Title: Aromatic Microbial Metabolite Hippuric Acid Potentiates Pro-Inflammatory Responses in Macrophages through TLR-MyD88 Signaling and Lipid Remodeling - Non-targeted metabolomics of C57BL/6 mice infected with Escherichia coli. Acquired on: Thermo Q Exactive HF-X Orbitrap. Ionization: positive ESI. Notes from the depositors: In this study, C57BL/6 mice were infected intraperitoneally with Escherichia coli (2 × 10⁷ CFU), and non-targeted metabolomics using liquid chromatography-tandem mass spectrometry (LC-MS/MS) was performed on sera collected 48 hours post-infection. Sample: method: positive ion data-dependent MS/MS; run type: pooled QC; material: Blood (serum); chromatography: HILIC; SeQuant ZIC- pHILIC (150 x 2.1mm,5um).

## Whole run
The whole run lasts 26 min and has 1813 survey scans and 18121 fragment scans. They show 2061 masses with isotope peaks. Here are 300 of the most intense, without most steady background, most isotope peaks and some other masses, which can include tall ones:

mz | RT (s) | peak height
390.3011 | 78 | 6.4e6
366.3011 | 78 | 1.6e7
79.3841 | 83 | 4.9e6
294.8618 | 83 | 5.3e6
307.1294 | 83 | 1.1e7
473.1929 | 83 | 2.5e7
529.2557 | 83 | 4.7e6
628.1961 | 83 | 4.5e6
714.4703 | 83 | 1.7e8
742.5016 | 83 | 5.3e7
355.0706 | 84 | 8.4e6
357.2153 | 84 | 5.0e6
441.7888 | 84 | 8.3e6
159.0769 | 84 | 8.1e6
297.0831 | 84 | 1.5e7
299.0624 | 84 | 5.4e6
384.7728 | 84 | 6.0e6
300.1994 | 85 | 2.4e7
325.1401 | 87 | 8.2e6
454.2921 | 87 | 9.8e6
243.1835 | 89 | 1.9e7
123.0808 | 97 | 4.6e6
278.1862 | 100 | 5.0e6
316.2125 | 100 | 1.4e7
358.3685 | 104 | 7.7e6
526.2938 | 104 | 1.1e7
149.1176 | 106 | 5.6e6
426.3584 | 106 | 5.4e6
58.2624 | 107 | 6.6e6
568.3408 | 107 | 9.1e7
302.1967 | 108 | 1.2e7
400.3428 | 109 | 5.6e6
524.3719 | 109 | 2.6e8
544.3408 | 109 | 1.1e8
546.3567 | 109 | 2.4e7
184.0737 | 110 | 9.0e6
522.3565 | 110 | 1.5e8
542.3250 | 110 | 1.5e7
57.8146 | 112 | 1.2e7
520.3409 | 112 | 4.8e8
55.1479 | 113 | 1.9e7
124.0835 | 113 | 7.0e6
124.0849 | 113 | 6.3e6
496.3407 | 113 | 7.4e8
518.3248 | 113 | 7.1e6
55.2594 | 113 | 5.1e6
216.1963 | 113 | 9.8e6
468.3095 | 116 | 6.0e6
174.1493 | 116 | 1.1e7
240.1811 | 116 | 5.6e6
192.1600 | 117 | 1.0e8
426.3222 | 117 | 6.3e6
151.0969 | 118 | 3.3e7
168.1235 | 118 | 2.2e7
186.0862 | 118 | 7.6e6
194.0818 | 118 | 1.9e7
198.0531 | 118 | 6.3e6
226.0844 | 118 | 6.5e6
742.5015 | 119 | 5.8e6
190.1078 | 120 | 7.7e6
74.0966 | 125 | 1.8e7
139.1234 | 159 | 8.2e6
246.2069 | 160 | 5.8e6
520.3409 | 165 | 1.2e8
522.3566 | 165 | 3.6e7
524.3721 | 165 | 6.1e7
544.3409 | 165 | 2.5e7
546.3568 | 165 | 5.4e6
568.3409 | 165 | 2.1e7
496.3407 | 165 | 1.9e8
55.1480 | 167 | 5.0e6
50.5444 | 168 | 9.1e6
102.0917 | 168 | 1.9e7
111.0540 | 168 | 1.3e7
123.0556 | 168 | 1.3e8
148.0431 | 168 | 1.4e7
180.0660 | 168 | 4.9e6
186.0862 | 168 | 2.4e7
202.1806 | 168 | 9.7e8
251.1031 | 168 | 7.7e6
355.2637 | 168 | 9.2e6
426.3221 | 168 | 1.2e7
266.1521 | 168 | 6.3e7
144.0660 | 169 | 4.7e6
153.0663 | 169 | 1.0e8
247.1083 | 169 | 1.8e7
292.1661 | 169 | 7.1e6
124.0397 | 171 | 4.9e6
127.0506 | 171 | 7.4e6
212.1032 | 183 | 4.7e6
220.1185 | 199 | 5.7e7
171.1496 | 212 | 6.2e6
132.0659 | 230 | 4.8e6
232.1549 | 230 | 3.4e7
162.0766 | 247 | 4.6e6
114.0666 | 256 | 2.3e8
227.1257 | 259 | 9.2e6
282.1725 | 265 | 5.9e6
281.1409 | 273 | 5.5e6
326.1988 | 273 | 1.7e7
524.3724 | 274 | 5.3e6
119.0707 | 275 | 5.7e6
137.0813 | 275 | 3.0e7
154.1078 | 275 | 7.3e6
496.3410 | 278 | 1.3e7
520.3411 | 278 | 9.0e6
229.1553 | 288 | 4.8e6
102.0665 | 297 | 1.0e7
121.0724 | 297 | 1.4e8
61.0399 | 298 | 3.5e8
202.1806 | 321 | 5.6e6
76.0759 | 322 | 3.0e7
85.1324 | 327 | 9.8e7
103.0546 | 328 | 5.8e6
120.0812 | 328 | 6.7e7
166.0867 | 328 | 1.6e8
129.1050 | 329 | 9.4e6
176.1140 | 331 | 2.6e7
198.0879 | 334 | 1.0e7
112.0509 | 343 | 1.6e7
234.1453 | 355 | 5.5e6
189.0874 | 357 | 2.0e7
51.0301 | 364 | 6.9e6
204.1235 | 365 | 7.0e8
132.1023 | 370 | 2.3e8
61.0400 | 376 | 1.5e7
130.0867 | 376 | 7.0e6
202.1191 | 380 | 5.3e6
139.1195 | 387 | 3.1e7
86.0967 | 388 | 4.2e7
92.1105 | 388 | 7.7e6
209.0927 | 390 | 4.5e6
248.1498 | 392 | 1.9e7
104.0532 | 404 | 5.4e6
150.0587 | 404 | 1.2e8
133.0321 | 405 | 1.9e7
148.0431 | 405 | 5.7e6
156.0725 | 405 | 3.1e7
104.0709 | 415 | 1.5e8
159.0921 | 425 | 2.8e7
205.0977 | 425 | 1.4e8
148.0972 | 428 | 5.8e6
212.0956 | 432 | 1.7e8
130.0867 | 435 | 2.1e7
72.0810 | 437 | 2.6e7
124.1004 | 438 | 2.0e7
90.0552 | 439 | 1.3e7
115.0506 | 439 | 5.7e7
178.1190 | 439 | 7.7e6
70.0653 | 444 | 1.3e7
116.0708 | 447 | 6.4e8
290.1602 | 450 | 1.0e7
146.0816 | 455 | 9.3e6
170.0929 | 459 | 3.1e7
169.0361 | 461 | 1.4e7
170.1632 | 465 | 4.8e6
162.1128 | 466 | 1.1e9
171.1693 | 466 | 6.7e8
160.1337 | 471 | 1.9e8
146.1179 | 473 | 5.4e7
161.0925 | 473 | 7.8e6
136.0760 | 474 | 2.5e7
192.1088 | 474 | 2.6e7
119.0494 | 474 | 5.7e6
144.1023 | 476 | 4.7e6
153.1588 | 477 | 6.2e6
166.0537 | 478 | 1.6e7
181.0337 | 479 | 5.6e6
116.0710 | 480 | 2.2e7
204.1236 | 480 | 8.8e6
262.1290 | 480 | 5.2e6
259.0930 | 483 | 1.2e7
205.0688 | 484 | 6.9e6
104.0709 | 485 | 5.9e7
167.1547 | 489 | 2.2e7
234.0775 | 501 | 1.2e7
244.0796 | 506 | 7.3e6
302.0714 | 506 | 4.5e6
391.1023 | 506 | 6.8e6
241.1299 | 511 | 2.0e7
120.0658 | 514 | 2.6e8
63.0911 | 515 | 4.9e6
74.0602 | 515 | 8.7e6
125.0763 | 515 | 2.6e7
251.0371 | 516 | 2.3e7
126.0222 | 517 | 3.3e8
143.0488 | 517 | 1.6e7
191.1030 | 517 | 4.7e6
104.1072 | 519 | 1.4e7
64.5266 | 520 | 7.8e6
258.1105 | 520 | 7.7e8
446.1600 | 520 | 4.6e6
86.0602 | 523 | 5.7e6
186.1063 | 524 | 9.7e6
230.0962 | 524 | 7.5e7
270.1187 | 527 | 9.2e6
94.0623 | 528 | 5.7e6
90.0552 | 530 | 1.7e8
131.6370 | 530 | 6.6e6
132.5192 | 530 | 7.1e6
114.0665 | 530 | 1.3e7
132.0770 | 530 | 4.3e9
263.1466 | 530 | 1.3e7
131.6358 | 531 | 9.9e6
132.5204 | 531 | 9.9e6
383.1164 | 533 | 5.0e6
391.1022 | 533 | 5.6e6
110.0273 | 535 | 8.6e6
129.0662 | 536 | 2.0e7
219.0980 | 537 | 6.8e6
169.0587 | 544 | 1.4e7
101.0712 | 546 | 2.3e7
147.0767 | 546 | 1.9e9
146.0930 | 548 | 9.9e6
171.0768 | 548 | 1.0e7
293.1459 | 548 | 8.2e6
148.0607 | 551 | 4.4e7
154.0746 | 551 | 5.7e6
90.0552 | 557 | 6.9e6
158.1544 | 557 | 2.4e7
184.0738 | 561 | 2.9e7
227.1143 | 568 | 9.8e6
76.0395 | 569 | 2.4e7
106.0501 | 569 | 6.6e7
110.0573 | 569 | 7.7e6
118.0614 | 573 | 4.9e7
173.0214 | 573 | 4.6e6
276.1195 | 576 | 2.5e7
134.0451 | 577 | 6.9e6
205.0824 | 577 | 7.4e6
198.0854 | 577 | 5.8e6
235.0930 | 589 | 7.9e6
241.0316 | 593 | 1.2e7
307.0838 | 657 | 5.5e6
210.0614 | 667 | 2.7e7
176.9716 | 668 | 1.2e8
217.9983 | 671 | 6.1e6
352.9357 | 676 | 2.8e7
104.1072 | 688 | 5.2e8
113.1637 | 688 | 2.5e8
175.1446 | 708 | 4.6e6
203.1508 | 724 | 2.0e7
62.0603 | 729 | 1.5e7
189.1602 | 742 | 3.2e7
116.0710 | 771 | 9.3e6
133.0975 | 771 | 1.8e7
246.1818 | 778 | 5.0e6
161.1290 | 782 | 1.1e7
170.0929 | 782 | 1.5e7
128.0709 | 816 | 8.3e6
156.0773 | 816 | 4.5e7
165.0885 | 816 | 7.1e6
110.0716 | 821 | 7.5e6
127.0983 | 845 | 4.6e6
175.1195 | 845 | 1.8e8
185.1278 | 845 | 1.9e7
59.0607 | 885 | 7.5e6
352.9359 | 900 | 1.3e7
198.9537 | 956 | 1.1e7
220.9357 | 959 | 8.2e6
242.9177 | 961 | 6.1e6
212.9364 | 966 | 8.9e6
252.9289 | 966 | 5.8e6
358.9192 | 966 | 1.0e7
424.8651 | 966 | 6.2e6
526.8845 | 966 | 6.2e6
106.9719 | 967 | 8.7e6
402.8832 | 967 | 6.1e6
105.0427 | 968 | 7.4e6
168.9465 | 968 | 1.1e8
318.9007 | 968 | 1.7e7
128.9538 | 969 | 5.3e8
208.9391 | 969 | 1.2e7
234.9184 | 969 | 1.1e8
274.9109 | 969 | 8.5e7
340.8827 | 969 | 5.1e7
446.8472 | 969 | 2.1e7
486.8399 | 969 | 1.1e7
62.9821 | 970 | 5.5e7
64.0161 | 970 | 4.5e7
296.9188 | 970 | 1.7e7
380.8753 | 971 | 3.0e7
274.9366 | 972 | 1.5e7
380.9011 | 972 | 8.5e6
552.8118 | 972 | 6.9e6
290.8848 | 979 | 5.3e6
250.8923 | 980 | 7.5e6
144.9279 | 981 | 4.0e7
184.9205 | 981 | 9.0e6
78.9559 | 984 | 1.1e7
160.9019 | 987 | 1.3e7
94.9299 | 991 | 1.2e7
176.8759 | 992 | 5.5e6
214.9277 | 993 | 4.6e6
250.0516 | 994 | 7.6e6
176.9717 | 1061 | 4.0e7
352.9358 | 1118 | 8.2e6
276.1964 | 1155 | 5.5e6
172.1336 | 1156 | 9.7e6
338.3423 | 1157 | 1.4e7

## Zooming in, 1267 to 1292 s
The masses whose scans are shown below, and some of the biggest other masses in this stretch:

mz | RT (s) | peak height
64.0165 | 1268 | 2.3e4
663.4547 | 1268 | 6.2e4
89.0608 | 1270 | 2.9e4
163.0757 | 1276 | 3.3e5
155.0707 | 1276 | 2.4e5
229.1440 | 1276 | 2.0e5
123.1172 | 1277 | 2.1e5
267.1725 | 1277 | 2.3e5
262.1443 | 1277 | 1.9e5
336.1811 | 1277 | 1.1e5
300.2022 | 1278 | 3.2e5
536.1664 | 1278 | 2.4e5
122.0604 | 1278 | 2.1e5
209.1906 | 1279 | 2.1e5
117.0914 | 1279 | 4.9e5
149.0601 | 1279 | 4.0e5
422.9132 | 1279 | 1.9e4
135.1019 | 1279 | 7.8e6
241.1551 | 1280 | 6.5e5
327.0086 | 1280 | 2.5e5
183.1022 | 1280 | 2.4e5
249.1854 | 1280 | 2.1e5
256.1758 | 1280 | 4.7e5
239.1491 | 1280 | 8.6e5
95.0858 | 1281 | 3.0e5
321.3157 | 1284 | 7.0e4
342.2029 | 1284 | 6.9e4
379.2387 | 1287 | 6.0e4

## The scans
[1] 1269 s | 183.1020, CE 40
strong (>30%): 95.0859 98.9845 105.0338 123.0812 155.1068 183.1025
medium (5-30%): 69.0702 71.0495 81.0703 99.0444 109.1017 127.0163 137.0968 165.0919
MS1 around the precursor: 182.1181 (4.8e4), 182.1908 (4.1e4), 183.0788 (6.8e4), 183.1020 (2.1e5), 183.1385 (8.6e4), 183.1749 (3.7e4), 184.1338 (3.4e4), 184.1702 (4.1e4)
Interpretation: Ion formula C10H15O3+; adduct and structure open. The spectrum may be mixed.
Peak assignments: 69.0702 C5H9+ | 71.0495 C4H7O+ | 81.0703 C6H9+ | 95.0859 C7H11+ (C3H4O3 lost) | 99.0444 C5H7O2+ (C5H8O lost) | 105.0338 C7H5O+ | 109.1017 C8H13+ (C2H2O3 lost) | 123.0812 C8H11O+ (C2H4O2 lost) | 137.0968 C9H13O+ (CH2O2 lost) | 155.1068 C9H15O2+ (CO lost) | 165.0919 C10H13O2+ (H2O lost) | 183.1025 precursor

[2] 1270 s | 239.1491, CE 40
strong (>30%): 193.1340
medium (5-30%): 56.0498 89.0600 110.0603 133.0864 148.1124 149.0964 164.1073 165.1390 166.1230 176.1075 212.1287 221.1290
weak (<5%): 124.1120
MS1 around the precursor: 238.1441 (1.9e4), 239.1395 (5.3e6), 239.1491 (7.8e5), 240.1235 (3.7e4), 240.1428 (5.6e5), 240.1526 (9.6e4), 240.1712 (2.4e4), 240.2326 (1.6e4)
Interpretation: Low-mass fragments fit 166.1230 C10H16NO+, 165.1390 C10H17N2+, 164.1073 C10H14NO+, 133.0864 C6H13O3+, 110.0603 C6H8NO+, 89.0600 C4H9O2+, 56.0498 C3H6N+. Commonly read as 89.0600 (polyethylene glycol unit), though other structures fit. The spectrum may be mixed.

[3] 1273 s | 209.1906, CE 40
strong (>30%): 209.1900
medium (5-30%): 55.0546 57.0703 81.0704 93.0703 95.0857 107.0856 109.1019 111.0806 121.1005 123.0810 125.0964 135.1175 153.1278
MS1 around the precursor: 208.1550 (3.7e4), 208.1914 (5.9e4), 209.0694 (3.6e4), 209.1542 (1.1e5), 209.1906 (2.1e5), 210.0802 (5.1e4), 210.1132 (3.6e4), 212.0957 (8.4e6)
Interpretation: Ion formula C14H25O+; adduct and structure open.
Peak assignments: 55.0546 C4H7+ | 57.0703 C4H9+ | 81.0704 C6H9+ | 93.0703 C7H9+ | 95.0857 C7H11+ | 107.0856 C8H11+ | 109.1019 C8H13+ | 111.0806 C7H11O+ (C7H14 lost) | 123.0810 C8H11O+ (C6H14 lost) | 125.0964 C8H13O+ (C6H12 lost) | 135.1175 C10H15+ (C4H10O lost) | 153.1278 C10H17O+ (C4H8 lost) | 209.1900 precursor

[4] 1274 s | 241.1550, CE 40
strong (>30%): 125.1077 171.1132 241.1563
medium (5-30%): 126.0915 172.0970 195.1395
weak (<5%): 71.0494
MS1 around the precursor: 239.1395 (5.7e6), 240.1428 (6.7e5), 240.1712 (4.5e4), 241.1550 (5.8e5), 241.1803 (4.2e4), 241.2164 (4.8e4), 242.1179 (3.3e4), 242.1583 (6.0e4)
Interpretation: Ion formula C12H21N2O3+; adduct and structure open. Class: Carboxylic acids and derivatives.
Peak assignments: 71.0494 C4H7O+ | 125.1077 C7H13N2+ | 126.0915 C7H12NO+ | 171.1132 C8H15N2O2+ (C4H6O lost) | 172.0970 C8H14NO3+ (C4H7N lost) | 241.1563 precursor

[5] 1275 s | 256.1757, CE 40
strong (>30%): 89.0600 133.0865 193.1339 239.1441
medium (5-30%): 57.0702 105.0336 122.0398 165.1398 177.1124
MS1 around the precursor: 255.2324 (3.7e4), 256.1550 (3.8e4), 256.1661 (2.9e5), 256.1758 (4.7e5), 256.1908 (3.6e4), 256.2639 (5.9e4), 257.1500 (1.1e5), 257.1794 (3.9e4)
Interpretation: Unassigned.

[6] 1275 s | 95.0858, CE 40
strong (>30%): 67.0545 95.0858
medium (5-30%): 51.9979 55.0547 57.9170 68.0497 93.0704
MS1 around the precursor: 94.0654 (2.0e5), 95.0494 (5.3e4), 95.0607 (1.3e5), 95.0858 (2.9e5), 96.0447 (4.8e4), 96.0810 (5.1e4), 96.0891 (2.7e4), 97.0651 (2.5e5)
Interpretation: Ion formula C7H11+; adduct and structure open.
Peak assignments: 55.0547 C4H7+ (C3H4 lost) | 67.0545 C5H7+ (C2H4 lost) | 95.0858 precursor

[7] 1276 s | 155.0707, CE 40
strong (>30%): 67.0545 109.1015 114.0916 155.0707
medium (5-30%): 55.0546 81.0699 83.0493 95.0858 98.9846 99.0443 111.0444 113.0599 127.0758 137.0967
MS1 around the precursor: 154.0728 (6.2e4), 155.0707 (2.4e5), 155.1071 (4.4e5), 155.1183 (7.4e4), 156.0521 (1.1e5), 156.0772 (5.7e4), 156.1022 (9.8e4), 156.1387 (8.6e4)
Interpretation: Ion formula C8H11O3+; adduct and structure open. Possibly formed in the source.
Peak assignments: 55.0546 C4H7+ | 67.0545 C5H7+ (C3H4O3 lost) | 81.0699 C6H9+ (C2H2O3 lost) | 83.0493 C5H7O+ (C3H4O2 lost) | 99.0443 C5H7O2+ (C3H4O lost) | 111.0444 C6H7O2+ (C2H4O lost) | 113.0599 C6H9O2+ (C2H2O lost) | 127.0758 C7H11O2+ (CO lost) | 155.0707 precursor

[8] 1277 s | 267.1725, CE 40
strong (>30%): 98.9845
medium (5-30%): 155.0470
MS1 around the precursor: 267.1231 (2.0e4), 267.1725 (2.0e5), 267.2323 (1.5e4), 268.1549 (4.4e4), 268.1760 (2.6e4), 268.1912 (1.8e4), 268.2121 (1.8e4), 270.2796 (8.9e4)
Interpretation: C12H27O4P, seen as [M+H]+; assigned to Tributyl phosphate, CCCCOP(=O)(OCCCC)OCCCC. Class: Organic phosphoric acids and derivatives.
Peak assignments: 98.9845 H4O4P+ | 155.0470 C4H12O4P+
Candidates for C12H27O4P [M+H]+, with the chance of each: Tributyl phosphate, CCCCOP(=O)(OCCCC)OCCCC 0.90 | other 0.10

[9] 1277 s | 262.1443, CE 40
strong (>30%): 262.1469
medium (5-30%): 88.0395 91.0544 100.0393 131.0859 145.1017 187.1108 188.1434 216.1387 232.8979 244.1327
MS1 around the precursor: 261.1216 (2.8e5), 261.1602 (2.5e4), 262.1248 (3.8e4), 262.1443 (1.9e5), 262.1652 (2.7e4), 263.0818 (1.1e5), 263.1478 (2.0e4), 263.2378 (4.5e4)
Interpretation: Precursor loses H2O to 244.1327, CH2O2 to 216.1387, C2H2O3 to 188.1434. Low-mass fragments fit 145.1017 C11H13+, 131.0859 C10H11+, 100.0393 C4H6NO2+, 91.0544 C7H7+, 88.0395 C3H6NO2+. Commonly read as 91.0544 (benzyl or tropylium), though other structures fit.

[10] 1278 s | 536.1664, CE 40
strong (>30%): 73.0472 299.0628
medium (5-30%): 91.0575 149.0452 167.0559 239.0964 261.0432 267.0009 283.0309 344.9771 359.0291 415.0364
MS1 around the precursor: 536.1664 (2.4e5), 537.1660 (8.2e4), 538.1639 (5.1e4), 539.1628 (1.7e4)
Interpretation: Likely siloxane background ion.

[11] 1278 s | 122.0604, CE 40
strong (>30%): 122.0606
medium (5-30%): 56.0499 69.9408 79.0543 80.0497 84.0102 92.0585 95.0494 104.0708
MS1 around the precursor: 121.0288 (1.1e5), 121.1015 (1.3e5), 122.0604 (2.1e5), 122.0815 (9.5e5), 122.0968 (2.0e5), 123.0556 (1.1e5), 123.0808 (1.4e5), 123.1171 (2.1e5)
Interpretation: C7H8NO+; most likely C7H7NO as [M+H]+. No structure assigned. The spectrum may be mixed.

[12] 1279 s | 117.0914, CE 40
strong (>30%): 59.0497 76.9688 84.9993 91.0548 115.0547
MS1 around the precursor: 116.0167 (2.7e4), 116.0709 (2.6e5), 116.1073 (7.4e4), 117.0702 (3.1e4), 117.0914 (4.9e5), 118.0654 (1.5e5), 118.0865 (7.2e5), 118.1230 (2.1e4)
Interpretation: Ion formula C6H13O2+; adduct and structure open. Possibly formed in the source.

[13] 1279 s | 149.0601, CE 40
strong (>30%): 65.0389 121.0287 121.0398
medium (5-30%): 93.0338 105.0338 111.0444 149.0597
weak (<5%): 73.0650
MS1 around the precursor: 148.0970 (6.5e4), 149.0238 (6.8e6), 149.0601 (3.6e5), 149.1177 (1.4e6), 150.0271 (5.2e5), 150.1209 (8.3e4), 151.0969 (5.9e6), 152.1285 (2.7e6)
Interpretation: Ion formula C9H9O2+; adduct and structure open.
Peak assignments: 65.0389 C5H5+ (C4H4O2 lost) | 93.0338 C6H5O+ (C3H4O lost) | 105.0338 C7H5O+ (C2H4O lost) | 111.0444 C6H7O2+ (C3H2 lost) | 121.0287 C7H5O2+ (C2H4 lost) | 149.0597 precursor
Candidates for C9H10O3 [M+H-H2O]+, with the chance of each: Ethyl salicylate, CCOC(=O)c1ccccc1O 0.23 | 2-Ethoxybenzoic acid, CCOc1ccccc1C(=O)O 0.03 | other 0.74

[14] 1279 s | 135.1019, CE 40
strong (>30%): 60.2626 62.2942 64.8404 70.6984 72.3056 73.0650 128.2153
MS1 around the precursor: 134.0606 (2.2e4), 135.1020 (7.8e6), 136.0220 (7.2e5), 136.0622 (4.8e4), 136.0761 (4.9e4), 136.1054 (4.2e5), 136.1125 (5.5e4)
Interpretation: Ion formula C6H15O3+; adduct and structure open. A better scan would help confirm this. Much of the strong signal is not assigned to this ion.

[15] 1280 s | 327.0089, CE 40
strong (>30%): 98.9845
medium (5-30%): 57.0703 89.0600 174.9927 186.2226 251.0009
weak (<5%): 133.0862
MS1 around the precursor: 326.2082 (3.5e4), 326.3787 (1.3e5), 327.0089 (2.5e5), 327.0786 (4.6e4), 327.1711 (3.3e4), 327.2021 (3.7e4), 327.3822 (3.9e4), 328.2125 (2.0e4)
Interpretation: Tentative composition C9H19Cl3O4P+. Class: Organic phosphoric acids and derivatives.
Peak assignments: 57.0703 C4H9+

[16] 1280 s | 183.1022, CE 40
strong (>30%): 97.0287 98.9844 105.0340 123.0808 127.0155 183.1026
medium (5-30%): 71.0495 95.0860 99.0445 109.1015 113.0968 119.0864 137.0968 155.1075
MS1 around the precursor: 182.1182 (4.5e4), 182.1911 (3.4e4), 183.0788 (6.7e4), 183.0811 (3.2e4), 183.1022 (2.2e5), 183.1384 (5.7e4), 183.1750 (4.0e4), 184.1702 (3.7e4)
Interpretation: Ion formula C10H15O3+; adduct and structure open. The spectrum may be mixed.
Peak assignments: 71.0495 C4H7O+ | 95.0860 C7H11+ (C3H4O3 lost) | 97.0287 C5H5O2+ (C5H10O lost) | 99.0445 C5H7O2+ (C5H8O lost) | 105.0340 C7H5O+ | 109.1015 C8H13+ (C2H2O3 lost) | 113.0968 C7H13O+ (C3H2O2 lost) | 119.0864 C9H11+ (CH2O2 + H2O lost) | 123.0808 C8H11O+ (C2H4O2 lost) | 137.0968 C9H13O+ (CH2O2 lost) | 155.1075 C9H15O2+ (CO lost) | 183.1026 precursor

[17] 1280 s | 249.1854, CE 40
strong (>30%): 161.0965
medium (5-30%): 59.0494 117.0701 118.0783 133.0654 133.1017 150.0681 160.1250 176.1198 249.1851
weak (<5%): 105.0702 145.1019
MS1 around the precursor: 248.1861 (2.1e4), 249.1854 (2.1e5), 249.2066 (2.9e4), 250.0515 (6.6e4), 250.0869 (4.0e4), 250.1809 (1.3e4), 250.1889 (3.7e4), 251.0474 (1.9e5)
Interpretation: Ion formula C16H25O2+; adduct and structure open.
Peak assignments: 59.0494 C3H7O+ | 105.0702 C8H9+ | 117.0701 C9H9+ | 118.0783 C9H10+• | 133.0654 C9H9O+ | 133.1017 C10H13+ | 145.1019 C11H13+ | 150.0681 C9H10O2+• | 161.0965 C11H13O+ (C5H12O lost) | 176.1198 C12H16O+• | 249.1851 precursor

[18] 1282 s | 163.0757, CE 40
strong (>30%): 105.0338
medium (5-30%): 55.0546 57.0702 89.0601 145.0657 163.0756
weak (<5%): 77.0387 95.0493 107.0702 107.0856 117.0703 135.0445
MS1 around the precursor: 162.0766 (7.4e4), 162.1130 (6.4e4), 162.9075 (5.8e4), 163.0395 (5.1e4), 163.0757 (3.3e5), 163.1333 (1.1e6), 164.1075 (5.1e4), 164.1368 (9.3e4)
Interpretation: Ion formula C10H11O2+; adduct and structure open.
Peak assignments: 55.0546 C4H7+ | 77.0387 C6H5+ (C4H6O2 lost) | 95.0493 C6H7O+ (C4H4O lost) | 105.0338 C7H5O+ (C3H6O lost) | 107.0856 C8H11+ (C2O2 lost) | 117.0703 C9H9+ (CH2O2 lost) | 135.0445 C8H7O2+ (C2H4 lost) | 145.0657 C10H9O+ (H2O lost) | 163.0756 precursor
Candidates for C10H10O2 [M+H]+, with the chance of each: Benzoylacetone, CC(=O)CC(=O)c1ccccc1 0.48 | Allyl benzoate, C=CCOC(=O)c1ccccc1 0.10 | other 0.42

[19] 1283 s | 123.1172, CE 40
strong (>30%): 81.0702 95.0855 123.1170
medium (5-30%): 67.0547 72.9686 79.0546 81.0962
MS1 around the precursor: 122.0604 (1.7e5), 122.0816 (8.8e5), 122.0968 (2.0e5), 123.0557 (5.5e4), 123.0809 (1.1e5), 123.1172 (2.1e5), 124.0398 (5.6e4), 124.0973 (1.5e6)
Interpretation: Ion formula C9H15+; adduct and structure open.
Peak assignments: 67.0547 C5H7+ (C4H8 lost) | 79.0546 C6H7+ (C3H8 lost) | 81.0702 C6H9+ (C3H6 lost) | 95.0855 C7H11+ (C2H4 lost) | 123.1170 precursor

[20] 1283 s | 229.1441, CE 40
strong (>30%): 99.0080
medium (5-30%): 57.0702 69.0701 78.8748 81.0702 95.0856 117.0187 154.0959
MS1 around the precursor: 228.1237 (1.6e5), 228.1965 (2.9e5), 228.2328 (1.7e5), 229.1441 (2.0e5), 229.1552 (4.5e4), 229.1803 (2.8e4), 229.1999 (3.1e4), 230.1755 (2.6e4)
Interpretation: C12H21O4+; most likely C12H20O4 as [M+H]+. No structure assigned.
Peak assignments: 57.0702 C4H9+ | 69.0701 C5H9+ | 81.0702 C6H9+ | 95.0856 C7H11+ | 99.0080 C4H3O3+ | 117.0187 C4H5O4+

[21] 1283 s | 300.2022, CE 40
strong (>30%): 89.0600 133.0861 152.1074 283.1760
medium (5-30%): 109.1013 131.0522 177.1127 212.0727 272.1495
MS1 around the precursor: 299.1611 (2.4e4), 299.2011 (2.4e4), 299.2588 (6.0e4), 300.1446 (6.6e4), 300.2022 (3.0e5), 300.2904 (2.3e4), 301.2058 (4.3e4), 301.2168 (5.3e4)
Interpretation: Ion formula C12H30NO7+; adduct and structure open.
Peak assignments: 89.0600 C4H9O2+ | 109.1013 C8H13+ | 133.0861 C6H13O3+ | 152.1074 C9H14NO+ | 283.1760 C12H27O7+ (NH3 lost)

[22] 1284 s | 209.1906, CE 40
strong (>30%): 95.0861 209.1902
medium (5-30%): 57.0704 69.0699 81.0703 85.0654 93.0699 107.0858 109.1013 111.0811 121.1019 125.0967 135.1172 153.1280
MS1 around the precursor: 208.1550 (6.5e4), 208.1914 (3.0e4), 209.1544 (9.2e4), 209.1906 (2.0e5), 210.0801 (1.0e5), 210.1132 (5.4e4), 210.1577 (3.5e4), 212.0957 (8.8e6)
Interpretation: Ion formula C14H25O+; adduct and structure open.
Peak assignments: 57.0704 C4H9+ | 69.0699 C5H9+ | 81.0703 C6H9+ | 85.0654 C5H9O+ | 93.0699 C7H9+ | 95.0861 C7H11+ | 107.0858 C8H11+ | 109.1013 C8H13+ | 111.0811 C7H11O+ (C7H14 lost) | 121.1019 C9H13+ (C5H12O lost) | 125.0967 C8H13O+ (C6H12 lost) | 135.1172 C10H15+ (C4H10O lost) | 153.1280 C10H17O+ (C4H8 lost) | 209.1902 precursor

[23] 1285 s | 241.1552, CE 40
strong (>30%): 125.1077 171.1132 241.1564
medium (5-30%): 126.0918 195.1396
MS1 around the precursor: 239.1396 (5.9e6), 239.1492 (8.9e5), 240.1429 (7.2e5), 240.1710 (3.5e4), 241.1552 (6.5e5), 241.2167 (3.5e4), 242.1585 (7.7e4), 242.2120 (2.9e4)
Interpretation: Ion formula C12H21N2O3+; adduct and structure open. Class: Carboxylic acids and derivatives.
Peak assignments: 125.1077 C7H13N2+ | 126.0918 C7H12NO+ | 171.1132 C8H15N2O2+ (C4H6O lost) | 241.1564 precursor

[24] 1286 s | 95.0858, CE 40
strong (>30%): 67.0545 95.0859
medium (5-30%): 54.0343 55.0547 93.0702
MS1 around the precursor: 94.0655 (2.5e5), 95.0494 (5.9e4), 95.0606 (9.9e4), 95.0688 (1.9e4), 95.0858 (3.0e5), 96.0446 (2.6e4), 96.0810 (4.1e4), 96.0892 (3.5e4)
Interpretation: Ion formula C7H11+; adduct and structure open.
Peak assignments: 55.0547 C4H7+ (C3H4 lost) | 67.0545 C5H7+ (C2H4 lost) | 95.0859 precursor

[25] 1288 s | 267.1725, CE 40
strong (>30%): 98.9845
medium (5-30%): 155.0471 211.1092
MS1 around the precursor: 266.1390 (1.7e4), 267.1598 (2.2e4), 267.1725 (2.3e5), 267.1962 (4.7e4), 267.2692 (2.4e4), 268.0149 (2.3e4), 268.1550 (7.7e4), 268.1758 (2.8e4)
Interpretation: C12H27O4P, seen as [M+H]+; assigned to Tributyl phosphate, CCCCOP(=O)(OCCCC)OCCCC. Class: Organic phosphoric acids and derivatives.
Peak assignments: 98.9845 H4O4P+ | 155.0471 C4H12O4P+ | 211.1092 C8H20O4P+ from *OP(=O)(OCCCC)OCCCC
Candidates for C12H27O4P [M+H]+, with the chance of each: Tributyl phosphate, CCCCOP(=O)(OCCCC)OCCCC 0.91 | other 0.09

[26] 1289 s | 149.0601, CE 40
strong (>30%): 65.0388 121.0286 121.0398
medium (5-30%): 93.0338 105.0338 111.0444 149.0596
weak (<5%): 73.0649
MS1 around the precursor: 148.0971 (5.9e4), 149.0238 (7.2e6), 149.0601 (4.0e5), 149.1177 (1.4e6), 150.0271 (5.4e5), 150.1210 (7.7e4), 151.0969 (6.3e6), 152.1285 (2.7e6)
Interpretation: Ion formula C9H9O2+; adduct and structure open.
Peak assignments: 65.0388 C5H5+ (C4H4O2 lost) | 93.0338 C6H5O+ (C3H4O lost) | 105.0338 C7H5O+ (C2H4O lost) | 111.0444 C6H7O2+ (C3H2 lost) | 121.0286 C7H5O2+ (C2H4 lost) | 149.0596 precursor
Candidates for C9H10O3 [M+H-H2O]+, with the chance of each: Ethyl salicylate, CCOC(=O)c1ccccc1O 0.23 | 2-Ethoxybenzoic acid, CCOc1ccccc1C(=O)O 0.03 | other 0.74

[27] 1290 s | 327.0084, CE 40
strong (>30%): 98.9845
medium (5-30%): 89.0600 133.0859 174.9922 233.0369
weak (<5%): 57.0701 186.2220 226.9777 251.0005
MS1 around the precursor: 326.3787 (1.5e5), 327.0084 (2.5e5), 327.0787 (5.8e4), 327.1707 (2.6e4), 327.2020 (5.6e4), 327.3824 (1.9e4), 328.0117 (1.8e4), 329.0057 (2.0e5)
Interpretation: Tentative composition C9H19Cl3O4P+. Class: Organic phosphoric acids and derivatives.
Peak assignments: 57.0701 C4H9+

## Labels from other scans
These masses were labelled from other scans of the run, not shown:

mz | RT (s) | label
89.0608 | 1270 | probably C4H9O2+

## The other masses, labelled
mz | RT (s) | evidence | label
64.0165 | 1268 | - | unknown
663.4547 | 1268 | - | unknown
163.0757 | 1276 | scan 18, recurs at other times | C10H11O2+ (perhaps background, or a peak's tail)
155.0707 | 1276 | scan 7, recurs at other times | C8H11O3+ (perhaps background, or a peak's tail)
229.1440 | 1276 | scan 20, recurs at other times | probably C12H20O4 [M+H]+ (perhaps background, or a peak's tail)
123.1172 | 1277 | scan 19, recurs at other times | C9H15+ (perhaps background, or a peak's tail)
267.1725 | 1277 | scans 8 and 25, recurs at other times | Tributyl phosphate, C12H27O4P [M+H]+, usually a lab contaminant (perhaps background, or a peak's tail)
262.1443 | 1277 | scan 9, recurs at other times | unknown (perhaps background, or a peak's tail)
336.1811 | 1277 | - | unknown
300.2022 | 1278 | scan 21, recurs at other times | C12H30NO7+ (perhaps background, or a peak's tail)
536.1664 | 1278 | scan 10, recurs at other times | probably a siloxane background ion (perhaps background, or a peak's tail)
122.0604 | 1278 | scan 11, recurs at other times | probably C7H7NO [M+H]+ (the spectrum may be mixed) (perhaps background, or a peak's tail)
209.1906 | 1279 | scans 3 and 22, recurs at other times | C14H25O+ (perhaps background, or a peak's tail)
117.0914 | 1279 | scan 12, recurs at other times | probably C6H13O2+ (perhaps background, or a peak's tail)
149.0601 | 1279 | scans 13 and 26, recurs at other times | C9H9O2+ (perhaps background, or a peak's tail)
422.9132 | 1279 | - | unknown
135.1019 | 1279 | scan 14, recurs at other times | probably C6H15O3+ (the spectrum may be mixed) (perhaps background, or a peak's tail)
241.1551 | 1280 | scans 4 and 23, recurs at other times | C12H21N2O3+ (perhaps background, or a peak's tail)
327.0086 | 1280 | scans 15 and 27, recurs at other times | tentatively C9H19Cl3O4P+ (perhaps background, or a peak's tail)
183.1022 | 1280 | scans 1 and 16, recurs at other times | C10H15O3+ (the spectrum may be mixed) (perhaps background, or a peak's tail)
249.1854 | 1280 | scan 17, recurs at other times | C16H25O2+ (perhaps background, or a peak's tail)
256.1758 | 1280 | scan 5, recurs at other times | unknown (perhaps background, or a peak's tail)
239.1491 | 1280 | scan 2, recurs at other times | unknown (perhaps background, or a peak's tail)
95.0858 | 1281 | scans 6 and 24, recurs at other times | C7H11+ (perhaps background, or a peak's tail)
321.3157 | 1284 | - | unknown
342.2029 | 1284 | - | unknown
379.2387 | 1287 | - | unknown